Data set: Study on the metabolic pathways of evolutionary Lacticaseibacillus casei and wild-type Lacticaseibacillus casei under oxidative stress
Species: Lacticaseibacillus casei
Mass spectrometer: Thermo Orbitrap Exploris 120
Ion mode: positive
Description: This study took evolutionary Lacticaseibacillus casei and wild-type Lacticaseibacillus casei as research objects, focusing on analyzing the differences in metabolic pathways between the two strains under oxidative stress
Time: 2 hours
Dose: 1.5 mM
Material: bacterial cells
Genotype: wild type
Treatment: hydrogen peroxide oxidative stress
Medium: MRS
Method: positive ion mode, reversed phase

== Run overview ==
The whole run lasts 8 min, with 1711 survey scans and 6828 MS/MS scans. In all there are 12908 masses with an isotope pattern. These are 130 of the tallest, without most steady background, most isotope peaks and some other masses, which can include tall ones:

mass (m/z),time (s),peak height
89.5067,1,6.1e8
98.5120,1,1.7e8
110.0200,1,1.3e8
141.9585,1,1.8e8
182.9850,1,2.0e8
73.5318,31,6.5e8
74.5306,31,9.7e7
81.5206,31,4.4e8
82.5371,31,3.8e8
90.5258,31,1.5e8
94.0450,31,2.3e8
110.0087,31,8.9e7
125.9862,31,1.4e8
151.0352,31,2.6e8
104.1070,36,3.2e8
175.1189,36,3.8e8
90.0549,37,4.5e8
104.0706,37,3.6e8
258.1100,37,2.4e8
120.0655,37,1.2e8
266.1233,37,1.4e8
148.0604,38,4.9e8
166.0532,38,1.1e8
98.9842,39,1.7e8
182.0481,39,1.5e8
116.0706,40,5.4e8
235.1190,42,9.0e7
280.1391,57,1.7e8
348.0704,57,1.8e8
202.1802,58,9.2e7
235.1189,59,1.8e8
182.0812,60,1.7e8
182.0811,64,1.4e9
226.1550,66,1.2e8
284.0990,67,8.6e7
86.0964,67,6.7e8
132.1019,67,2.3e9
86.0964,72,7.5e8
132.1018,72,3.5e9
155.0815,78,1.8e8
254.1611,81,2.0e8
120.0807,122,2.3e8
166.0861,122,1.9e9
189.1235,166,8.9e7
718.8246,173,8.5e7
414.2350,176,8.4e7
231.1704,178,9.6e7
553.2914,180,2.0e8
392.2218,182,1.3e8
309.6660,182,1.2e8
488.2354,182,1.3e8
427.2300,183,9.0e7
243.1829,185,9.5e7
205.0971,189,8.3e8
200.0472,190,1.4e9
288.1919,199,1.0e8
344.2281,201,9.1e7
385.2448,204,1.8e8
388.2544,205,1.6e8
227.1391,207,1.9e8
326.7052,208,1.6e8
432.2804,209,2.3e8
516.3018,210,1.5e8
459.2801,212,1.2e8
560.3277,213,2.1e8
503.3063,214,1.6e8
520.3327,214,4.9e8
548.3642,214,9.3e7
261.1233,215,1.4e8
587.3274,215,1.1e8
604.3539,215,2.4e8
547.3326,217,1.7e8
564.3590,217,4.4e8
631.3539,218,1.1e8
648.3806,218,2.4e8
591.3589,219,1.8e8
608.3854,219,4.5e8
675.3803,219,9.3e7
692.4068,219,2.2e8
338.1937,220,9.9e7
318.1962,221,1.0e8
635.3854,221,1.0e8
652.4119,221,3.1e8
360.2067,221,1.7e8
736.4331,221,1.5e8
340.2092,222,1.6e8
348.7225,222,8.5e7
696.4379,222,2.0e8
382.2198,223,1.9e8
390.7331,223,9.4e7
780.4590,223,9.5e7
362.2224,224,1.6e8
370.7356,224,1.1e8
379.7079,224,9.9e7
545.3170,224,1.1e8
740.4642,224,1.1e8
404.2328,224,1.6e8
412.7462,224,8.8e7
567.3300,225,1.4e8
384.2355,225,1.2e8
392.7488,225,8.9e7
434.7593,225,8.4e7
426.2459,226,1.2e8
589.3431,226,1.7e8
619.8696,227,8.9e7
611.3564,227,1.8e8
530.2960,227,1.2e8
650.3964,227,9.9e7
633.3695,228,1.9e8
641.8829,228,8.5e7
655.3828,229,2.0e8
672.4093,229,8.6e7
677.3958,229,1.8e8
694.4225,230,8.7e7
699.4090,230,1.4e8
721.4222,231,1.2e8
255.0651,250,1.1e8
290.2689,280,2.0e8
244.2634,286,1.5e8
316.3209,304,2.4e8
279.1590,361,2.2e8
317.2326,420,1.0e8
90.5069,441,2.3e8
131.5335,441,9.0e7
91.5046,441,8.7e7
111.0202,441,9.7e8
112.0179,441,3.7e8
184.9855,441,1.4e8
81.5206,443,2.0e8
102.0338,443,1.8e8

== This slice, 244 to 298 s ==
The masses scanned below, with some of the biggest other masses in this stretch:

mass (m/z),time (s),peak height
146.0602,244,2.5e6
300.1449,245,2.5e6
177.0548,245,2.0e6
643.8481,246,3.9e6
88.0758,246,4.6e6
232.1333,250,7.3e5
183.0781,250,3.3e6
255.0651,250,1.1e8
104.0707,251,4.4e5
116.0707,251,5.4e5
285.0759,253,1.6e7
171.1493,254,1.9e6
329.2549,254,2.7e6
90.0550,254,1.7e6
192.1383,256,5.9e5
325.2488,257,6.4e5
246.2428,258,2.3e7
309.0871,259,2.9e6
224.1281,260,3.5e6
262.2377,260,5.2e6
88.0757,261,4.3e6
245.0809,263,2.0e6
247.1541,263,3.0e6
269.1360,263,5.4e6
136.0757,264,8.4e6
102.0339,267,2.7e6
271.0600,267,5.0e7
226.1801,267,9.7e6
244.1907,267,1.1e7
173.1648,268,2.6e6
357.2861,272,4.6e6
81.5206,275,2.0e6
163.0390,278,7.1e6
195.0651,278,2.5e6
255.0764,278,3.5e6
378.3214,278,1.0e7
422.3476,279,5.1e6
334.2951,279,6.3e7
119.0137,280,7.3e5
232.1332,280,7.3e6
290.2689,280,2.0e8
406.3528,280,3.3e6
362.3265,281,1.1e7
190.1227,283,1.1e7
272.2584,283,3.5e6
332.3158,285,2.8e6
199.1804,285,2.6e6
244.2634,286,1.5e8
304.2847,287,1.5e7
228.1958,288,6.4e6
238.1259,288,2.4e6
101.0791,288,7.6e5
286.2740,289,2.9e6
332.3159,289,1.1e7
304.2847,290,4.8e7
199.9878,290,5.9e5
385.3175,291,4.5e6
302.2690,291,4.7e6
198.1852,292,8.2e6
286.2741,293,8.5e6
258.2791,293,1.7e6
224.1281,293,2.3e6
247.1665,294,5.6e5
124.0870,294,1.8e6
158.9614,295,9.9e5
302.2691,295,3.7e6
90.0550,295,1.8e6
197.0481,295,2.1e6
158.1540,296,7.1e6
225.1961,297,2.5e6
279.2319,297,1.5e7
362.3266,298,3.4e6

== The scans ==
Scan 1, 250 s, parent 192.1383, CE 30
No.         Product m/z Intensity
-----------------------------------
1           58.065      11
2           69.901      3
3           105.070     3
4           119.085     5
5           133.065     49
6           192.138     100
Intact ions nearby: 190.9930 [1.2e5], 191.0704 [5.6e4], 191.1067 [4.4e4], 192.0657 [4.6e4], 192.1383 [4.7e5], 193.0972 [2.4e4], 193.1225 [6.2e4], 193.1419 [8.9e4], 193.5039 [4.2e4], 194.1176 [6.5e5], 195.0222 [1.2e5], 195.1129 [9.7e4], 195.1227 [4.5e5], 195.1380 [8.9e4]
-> The ion is C12H18NO+. Confidence 1.00.
Peak formulas, by exact mass: m/z 58.065 C3H8N+ | m/z 105.070 C8H9+ loss of C4H9NO | m/z 119.085 C9H11+ loss of C3H7NO | m/z 133.065 C9H9O+ loss of C3H9N | m/z 192.138 precursor
Chance of each structure for C12H18NO [M]+: (4-acetylphenyl)methyl-trimethylazanium, CC(=O)c1ccc(C[N+](C)(C)C)cc1 0.13 | other 0.87

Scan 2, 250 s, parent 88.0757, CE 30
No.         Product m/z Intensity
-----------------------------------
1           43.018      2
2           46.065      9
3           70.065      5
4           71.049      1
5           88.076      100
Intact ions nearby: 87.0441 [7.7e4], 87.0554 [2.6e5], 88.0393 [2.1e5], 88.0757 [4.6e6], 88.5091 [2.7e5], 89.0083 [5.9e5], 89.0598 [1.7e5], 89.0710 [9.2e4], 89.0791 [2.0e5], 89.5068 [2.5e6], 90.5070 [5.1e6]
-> Likely formula C4H9NO ([M+H]+, ion C4H10NO+). Confidence 0.99.
Peak formulas, by exact mass: m/z 43.018 C2H3O+ loss of C2H7N | m/z 46.065 C2H8N+ loss of C2H2O | m/z 70.065 C4H8N+ loss of H2O | m/z 71.049 C4H7O+ loss of NH3 | m/z 88.076 precursor
Chance of each structure for C4H9NO [M+H]+: Dimethylacetamide, CC(=O)N(C)C 0.21 | N-ethylacetamide, CCNC(C)=O 0.11 | other 0.68

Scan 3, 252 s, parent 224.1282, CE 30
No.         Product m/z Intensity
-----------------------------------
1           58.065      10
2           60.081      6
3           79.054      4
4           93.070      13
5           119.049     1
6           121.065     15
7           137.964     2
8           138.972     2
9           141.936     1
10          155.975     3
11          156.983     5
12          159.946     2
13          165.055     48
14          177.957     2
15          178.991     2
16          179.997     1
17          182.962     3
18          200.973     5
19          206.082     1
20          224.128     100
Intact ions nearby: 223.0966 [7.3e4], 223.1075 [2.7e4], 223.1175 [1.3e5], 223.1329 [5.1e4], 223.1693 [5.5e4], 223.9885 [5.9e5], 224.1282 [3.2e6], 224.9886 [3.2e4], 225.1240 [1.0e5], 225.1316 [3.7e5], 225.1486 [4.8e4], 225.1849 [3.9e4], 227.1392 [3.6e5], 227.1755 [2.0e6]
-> The ion is C12H18NO3+. Confidence 1.00.
Peak formulas, by exact mass: m/z 58.065 C3H8N+ | m/z 60.081 C3H10N+ | m/z 79.054 C6H7+ | m/z 93.070 C7H9+ | m/z 121.065 C8H9O+ | m/z 165.055 C9H9O3+ loss of C3H9N | m/z 224.128 precursor

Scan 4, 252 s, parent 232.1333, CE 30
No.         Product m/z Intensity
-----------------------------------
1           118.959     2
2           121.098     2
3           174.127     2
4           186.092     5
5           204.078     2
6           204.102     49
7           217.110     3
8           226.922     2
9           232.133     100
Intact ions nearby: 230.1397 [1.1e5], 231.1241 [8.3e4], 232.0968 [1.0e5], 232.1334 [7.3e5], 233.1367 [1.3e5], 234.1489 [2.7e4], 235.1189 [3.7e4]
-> The ion is C14H18NO2+. Confidence 0.99.
Peak formulas, by exact mass: m/z 174.127 C12H16N+ loss of C2H2O2 | m/z 186.092 C12H12NO+ loss of C2H6O | m/z 204.102 C12H14NO2+ loss of C2H4 | m/z 232.133 precursor

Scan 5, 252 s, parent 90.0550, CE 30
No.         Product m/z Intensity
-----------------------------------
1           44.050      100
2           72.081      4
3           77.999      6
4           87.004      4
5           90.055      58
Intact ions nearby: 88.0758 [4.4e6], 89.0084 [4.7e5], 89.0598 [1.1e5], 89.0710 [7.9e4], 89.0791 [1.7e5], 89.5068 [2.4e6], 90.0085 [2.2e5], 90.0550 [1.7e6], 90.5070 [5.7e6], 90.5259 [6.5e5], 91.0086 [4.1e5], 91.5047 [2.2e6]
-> The ion is C3H8NO2+. Confidence 1.00. Class: Carboxylic acids and derivatives. Possibly formed in the source.
Peak formulas, by exact mass: m/z 44.050 C2H6N+ loss of CH2O2 | m/z 90.055 precursor

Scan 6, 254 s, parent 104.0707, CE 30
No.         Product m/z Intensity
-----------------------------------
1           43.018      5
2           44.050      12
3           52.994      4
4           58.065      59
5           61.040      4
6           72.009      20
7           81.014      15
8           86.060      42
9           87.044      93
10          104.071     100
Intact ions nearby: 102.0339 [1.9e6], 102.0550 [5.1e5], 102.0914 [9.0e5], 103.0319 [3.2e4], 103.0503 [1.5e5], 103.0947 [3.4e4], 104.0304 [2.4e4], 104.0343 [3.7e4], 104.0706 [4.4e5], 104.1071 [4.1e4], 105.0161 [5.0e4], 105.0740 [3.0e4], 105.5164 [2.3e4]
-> Likely formula C4H9NO2 ([M+H]+, ion C4H10NO2+). Confidence 0.97.
Peak formulas, by exact mass: m/z 43.018 C2H3O+ loss of C2H7NO | m/z 44.050 C2H6N+ loss of C2H4O2 | m/z 58.065 C3H8N+ loss of CH2O2 | m/z 86.060 C4H8NO+ loss of H2O | m/z 87.044 C4H7O2+ loss of NH3 | m/z 104.071 precursor
Chance of each structure for C4H9NO2 [M+H]+: gamma-Aminobutyric acid, NCCCC(=O)O 0.19 | other 0.81

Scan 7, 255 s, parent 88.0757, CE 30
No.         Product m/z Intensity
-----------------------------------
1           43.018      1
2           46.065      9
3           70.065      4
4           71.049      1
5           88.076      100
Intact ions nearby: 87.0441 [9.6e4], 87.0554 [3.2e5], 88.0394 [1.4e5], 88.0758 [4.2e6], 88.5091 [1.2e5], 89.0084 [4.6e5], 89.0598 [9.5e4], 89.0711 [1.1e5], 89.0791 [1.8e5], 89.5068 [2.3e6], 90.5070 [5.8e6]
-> The ion is C4H10NO+. Possibly formed in the source. Confidence 1.00.
Peak formulas, by exact mass: m/z 43.018 C2H3O+ loss of C2H7N | m/z 46.065 C2H8N+ loss of C2H2O | m/z 70.065 C4H8N+ loss of H2O | m/z 71.049 C4H7O+ loss of NH3 | m/z 88.076 precursor

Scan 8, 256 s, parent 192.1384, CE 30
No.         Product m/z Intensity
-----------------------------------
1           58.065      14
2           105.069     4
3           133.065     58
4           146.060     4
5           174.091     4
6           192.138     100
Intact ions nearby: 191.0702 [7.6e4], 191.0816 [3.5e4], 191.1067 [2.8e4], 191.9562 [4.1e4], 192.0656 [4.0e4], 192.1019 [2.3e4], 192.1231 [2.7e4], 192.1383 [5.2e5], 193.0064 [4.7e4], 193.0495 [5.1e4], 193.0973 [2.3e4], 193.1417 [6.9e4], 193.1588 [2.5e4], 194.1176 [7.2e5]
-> The ion is C12H18NO+. Confidence 0.91.
Peak formulas, by exact mass: m/z 58.065 C3H8N+ | m/z 105.069 C8H9+ loss of C4H9NO | m/z 133.065 C9H9O+ loss of C3H9N | m/z 192.138 precursor

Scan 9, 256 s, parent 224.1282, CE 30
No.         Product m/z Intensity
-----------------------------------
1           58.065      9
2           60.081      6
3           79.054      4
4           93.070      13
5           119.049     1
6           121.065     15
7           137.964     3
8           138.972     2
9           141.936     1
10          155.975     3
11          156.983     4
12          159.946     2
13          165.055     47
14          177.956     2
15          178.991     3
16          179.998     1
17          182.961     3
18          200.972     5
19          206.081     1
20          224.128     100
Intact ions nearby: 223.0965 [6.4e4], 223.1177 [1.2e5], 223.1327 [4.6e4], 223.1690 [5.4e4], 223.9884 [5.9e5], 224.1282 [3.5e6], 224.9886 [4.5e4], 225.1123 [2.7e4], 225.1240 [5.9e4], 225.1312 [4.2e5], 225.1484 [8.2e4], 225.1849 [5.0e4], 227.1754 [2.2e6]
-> The ion is C12H18NO3+. Confidence 1.00.
Peak formulas, by exact mass: m/z 58.065 C3H8N+ | m/z 60.081 C3H10N+ | m/z 79.054 C6H7+ | m/z 93.070 C7H9+ | m/z 121.065 C8H9O+ | m/z 165.055 C9H9O3+ loss of C3H9N | m/z 224.128 precursor

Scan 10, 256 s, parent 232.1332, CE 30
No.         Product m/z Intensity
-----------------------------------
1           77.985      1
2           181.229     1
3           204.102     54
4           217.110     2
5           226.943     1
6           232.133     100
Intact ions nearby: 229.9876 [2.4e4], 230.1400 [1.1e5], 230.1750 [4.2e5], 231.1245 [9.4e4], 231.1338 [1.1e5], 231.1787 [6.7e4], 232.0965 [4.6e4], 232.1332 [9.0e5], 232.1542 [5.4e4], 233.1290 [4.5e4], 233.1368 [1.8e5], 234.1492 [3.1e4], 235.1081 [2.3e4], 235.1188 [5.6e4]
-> The ion is C14H18NO2+. Confidence 0.97.
Peak formulas, by exact mass: m/z 204.102 C12H14NO2+ loss of C2H4 | m/z 232.133 precursor

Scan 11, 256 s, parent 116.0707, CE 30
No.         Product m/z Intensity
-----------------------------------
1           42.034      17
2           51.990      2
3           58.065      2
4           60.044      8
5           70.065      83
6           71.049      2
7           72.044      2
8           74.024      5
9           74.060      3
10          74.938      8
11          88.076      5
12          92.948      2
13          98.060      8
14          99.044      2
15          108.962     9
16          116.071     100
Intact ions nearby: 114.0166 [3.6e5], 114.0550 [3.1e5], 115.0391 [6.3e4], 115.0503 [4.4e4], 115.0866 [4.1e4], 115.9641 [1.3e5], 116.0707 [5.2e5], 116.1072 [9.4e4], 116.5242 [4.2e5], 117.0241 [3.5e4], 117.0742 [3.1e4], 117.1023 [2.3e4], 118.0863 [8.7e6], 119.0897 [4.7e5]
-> The ion is C5H10NO2+. Confidence 1.00. Class: Carboxylic acids and derivatives. Possibly formed in the source.
Peak formulas, by exact mass: m/z 42.034 C2H4N+ loss of C3H6O2 | m/z 60.044 C2H6NO+ loss of C3H4O | m/z 70.065 C4H8N+ loss of CH2O2 | m/z 74.024 C2H4NO2+ loss of C3H6 | m/z 88.076 C4H10NO+ loss of CO | m/z 98.060 C5H8NO+ loss of H2O | m/z 116.071 precursor

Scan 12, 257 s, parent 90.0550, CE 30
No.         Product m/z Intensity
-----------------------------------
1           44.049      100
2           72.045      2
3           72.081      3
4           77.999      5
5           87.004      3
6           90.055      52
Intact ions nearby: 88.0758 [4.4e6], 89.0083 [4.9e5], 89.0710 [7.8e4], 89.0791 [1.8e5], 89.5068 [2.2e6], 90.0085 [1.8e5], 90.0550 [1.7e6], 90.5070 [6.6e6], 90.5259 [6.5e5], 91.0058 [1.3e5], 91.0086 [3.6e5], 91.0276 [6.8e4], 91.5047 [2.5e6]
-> The ion is C3H8NO2+. Confidence 1.00. Class: Carboxylic acids and derivatives. Possibly formed in the source.
Peak formulas, by exact mass: m/z 44.049 C2H6N+ loss of CH2O2 | m/z 90.055 precursor

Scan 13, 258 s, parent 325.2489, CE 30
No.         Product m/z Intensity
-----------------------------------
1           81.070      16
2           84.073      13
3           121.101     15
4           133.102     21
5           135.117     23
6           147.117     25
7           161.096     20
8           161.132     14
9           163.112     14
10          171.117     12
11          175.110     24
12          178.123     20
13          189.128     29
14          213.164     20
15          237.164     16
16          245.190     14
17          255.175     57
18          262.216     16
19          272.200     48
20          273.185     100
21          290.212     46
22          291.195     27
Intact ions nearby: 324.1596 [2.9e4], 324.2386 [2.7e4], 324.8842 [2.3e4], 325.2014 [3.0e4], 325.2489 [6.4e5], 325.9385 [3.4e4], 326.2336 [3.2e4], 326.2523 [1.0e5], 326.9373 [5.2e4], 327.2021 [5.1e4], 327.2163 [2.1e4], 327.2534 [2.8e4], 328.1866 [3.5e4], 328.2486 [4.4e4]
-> Best ion formula, uncertain: C18H33N2O3+. This ion alone may not settle the call. Confidence 0.78.
Peak formulas, by exact mass: m/z 81.070 C6H9+ | m/z 121.101 C9H13+ | m/z 133.102 C10H13+ | m/z 135.117 C10H15+ | m/z 147.117 C11H15+ | m/z 161.096 C11H13O+ | m/z 161.132 C12H17+ | m/z 163.112 C11H15O+ | m/z 171.117 C13H15+ | m/z 178.123 C11H16NO+ | m/z 213.164 C16H21+ | m/z 245.190 C17H25O+ | m/z 262.216 C17H28NO+ loss of CH5NO2 | m/z 272.200 C18H26NO+ loss of 2 H2O + NH3 | m/z 290.212 C18H28NO2+ loss of H2O + NH3

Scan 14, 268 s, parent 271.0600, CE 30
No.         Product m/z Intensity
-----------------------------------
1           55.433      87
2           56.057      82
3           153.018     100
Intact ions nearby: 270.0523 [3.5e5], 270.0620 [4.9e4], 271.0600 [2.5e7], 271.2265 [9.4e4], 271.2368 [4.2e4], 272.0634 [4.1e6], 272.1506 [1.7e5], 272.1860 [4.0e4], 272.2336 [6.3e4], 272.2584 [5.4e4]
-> The ion is C15H11O5+. A better scan would help confirm this. Much of the strong signal is not assigned to this ion.

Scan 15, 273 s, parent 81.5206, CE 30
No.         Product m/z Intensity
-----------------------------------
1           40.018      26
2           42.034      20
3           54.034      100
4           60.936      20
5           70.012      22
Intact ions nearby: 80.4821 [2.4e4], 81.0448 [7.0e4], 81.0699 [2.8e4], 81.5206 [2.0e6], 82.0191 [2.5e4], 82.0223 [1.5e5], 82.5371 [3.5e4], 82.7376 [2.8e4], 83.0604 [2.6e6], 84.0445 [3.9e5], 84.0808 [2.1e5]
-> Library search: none. No confident formula.

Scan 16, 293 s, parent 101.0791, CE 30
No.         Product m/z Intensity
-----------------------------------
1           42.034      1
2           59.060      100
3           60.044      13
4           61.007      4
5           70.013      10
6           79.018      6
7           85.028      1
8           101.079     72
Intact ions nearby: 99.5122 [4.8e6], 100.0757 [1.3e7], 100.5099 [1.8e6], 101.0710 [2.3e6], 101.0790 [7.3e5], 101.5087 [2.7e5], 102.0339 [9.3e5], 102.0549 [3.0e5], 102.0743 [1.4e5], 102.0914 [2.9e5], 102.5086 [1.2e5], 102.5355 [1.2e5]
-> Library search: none. No confident formula. The spectrum may be mixed.

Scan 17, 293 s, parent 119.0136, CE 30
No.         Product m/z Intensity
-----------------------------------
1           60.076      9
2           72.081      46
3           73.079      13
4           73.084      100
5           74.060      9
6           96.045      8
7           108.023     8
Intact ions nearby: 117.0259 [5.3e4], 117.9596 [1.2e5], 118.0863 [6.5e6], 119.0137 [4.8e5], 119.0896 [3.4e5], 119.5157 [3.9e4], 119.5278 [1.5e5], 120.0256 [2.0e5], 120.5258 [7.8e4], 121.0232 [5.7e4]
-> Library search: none. No confident formula. The spectrum may be mixed.

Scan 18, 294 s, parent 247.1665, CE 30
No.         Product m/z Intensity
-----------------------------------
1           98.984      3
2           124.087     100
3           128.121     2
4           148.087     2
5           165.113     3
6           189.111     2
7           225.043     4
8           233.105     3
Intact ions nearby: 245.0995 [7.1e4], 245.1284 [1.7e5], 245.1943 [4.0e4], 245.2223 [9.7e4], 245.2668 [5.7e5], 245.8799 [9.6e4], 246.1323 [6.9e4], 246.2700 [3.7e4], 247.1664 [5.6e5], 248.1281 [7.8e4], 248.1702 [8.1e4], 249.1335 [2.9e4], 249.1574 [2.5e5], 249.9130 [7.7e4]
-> Best ion formula, uncertain: C12H19N6+. Confidence 0.74.
Peak formulas, by exact mass: m/z 124.087 C6H10N3+

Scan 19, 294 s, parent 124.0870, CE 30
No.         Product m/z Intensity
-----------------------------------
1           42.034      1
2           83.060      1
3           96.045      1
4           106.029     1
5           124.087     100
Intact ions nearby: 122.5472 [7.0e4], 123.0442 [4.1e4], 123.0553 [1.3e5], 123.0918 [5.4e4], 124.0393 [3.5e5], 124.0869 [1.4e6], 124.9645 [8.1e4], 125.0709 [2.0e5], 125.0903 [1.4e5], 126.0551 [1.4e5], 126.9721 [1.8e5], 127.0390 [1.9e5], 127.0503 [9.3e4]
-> The ion is C6H10N3+.

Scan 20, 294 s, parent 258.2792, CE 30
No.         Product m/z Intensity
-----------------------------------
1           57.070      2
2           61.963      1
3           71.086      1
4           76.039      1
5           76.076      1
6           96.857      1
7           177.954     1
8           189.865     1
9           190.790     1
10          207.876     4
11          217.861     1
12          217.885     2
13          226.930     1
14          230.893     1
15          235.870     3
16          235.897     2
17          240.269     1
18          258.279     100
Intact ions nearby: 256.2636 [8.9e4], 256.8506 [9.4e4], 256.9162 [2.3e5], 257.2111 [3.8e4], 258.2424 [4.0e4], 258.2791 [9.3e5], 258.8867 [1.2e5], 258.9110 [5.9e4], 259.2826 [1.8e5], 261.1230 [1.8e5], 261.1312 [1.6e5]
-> Best ion formula, uncertain: C16H36NO+.

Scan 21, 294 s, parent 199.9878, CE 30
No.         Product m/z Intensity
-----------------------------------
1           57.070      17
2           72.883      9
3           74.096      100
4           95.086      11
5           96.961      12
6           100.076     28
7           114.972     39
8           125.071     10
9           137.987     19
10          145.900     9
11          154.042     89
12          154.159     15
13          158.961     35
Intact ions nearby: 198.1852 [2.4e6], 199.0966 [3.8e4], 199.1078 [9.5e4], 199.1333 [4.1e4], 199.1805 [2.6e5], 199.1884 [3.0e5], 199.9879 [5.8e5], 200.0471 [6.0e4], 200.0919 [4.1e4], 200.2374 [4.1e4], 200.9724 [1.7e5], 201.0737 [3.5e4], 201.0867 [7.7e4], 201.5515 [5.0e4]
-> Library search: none. No confident formula.

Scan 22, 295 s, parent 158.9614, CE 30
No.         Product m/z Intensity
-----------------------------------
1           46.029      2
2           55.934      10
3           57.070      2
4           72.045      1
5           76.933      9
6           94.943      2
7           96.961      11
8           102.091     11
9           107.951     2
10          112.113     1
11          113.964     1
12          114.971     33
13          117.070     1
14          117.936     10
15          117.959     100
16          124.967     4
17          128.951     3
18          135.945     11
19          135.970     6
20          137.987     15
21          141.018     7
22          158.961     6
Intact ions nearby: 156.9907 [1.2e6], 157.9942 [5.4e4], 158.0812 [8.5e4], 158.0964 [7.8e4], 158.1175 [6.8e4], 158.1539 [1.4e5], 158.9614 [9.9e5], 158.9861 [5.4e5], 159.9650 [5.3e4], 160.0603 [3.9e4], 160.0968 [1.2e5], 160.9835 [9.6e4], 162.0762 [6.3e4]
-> Reads as salt cluster ion. Confidence 0.80.

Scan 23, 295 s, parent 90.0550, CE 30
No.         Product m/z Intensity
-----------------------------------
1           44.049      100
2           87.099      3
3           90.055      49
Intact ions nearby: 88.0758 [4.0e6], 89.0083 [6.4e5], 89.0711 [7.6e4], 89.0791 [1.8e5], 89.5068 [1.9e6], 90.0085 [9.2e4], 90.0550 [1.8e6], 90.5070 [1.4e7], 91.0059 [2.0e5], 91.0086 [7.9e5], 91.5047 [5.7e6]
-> Likely formula C3H7NO2 ([M+H]+, ion C3H8NO2+). A better scan would help confirm this. Confidence 0.71. The spectrum may be mixed.
Peak formulas, by exact mass: m/z 44.049 C2H6N+ loss of CH2O2 | m/z 90.055 precursor
Chance of each structure for C3H7NO2 [M+H]+: Alanine, CC(N)C(=O)O 0.25 | Sarcosine, CNCC(=O)O 0.03 | other 0.72

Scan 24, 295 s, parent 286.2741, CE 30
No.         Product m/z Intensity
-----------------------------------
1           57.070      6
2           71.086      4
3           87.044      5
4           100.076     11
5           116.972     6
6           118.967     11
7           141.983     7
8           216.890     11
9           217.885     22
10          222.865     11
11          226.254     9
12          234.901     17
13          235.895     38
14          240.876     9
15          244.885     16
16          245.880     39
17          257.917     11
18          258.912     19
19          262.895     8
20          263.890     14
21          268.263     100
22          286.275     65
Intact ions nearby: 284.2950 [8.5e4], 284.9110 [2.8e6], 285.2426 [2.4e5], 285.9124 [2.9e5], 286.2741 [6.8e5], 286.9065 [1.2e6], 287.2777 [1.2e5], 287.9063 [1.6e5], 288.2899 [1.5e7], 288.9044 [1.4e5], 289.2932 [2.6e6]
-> The ion is C17H36NO2+. Much of the strong signal is not assigned to this ion. The spectrum may be mixed.

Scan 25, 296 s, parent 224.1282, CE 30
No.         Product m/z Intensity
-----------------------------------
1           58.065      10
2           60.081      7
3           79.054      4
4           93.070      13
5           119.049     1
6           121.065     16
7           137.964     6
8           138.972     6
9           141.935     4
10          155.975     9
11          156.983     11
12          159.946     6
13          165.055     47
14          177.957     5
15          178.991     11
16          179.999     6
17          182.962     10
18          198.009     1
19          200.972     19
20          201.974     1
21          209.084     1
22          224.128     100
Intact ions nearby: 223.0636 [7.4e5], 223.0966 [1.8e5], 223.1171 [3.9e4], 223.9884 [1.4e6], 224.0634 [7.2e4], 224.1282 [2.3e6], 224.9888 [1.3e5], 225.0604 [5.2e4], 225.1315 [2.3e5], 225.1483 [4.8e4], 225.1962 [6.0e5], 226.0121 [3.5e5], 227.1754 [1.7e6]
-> The ion is C12H18NO3+. A better scan would help confirm this. Confidence 0.98.
Peak formulas, by exact mass: m/z 58.065 C3H8N+ | m/z 60.081 C3H10N+ | m/z 79.054 C6H7+ | m/z 93.070 C7H9+ | m/z 121.065 C8H9O+ | m/z 165.055 C9H9O3+ loss of C3H9N | m/z 224.128 precursor

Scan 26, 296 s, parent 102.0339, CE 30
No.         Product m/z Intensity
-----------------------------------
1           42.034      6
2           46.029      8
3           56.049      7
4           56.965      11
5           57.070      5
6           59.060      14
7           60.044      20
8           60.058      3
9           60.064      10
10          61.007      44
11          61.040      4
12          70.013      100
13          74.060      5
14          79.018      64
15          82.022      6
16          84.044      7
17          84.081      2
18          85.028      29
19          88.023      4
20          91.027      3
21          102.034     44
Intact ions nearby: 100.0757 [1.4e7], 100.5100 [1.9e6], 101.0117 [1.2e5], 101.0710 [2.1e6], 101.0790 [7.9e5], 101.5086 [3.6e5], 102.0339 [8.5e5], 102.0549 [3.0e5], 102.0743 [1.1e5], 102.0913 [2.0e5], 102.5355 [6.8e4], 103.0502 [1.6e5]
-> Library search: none. No confident formula. The spectrum may be mixed.

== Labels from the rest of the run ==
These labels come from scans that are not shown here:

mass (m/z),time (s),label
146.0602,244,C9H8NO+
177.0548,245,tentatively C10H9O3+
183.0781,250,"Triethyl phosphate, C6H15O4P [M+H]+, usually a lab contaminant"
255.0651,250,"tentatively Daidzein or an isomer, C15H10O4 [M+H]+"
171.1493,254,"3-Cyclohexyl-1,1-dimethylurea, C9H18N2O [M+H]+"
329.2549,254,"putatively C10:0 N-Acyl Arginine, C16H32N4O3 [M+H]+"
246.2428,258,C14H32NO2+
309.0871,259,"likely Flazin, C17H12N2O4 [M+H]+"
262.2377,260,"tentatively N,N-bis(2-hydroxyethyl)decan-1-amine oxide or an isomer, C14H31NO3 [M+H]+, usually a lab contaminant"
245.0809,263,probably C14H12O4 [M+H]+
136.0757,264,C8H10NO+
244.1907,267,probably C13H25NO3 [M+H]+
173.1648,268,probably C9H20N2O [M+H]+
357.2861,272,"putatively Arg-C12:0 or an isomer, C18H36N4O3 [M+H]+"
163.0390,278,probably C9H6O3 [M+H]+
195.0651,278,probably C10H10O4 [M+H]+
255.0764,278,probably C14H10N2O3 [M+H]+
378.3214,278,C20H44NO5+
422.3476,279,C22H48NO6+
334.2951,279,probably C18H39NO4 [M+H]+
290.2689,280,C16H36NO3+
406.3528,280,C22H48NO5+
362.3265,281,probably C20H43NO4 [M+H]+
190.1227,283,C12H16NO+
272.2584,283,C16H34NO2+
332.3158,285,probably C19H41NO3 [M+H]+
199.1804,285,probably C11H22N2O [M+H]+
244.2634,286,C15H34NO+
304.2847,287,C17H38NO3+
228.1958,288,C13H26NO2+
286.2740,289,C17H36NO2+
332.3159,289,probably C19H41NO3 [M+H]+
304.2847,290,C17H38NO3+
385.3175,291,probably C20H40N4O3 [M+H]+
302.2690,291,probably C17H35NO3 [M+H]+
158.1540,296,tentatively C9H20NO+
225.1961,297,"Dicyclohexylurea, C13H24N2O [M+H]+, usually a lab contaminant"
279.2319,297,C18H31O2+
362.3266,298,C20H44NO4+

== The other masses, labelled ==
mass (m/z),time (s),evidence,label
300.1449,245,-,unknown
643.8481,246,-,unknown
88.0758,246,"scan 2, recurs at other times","probably C4H9NO [M+H]+ (perhaps background, or a peak's tail)"
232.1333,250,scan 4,C14H18NO2+
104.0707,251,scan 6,probably C4H9NO2 [M+H]+
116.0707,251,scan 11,C5H10NO2+
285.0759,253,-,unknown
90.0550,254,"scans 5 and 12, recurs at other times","C3H8NO2+ (perhaps background, or a peak's tail)"
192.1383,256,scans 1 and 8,C12H18NO+
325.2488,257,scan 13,tentatively C18H33N2O3+
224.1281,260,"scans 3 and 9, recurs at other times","C12H18NO3+ (perhaps background, or a peak's tail)"
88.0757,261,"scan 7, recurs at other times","C4H10NO+ (perhaps background, or a peak's tail)"
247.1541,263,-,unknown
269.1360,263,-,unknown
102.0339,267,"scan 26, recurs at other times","unknown (perhaps background, or a peak's tail)"
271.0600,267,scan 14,probably C15H11O5+ (the spectrum may be mixed)
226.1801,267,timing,probably [M+H-H2O]+ of the molecule that gives 244.1907 (C13H25NO3)
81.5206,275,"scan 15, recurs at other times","unknown (perhaps background, or a peak's tail)"
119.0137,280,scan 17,unknown
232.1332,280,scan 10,C14H18NO2+
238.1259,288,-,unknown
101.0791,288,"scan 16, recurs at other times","unknown (perhaps background, or a peak's tail)"
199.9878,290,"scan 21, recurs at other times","unknown (perhaps background, or a peak's tail)"
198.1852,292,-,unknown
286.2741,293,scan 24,probably C17H36NO2+ (the spectrum may be mixed)
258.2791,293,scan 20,tentatively C16H36NO+
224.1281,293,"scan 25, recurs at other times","probably C12H18NO3+ (perhaps background, or a peak's tail)"
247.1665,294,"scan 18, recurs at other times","tentatively C12H19N6+ (perhaps background, or a peak's tail)"
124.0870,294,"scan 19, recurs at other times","probably C6H10N3+ (perhaps background, or a peak's tail)"
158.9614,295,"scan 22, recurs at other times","probably a salt cluster ion (perhaps background, or a peak's tail)"
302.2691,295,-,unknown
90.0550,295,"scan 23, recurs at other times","probably C3H7NO2 [M+H]+ (the spectrum may be mixed) (perhaps background, or a peak's tail)"
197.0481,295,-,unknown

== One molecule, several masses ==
- At 267 s, 2 masses probably come from one molecule, C13H25NO3: 244.1907 [M+H]+ and 226.1801 [M+H-H2O]+.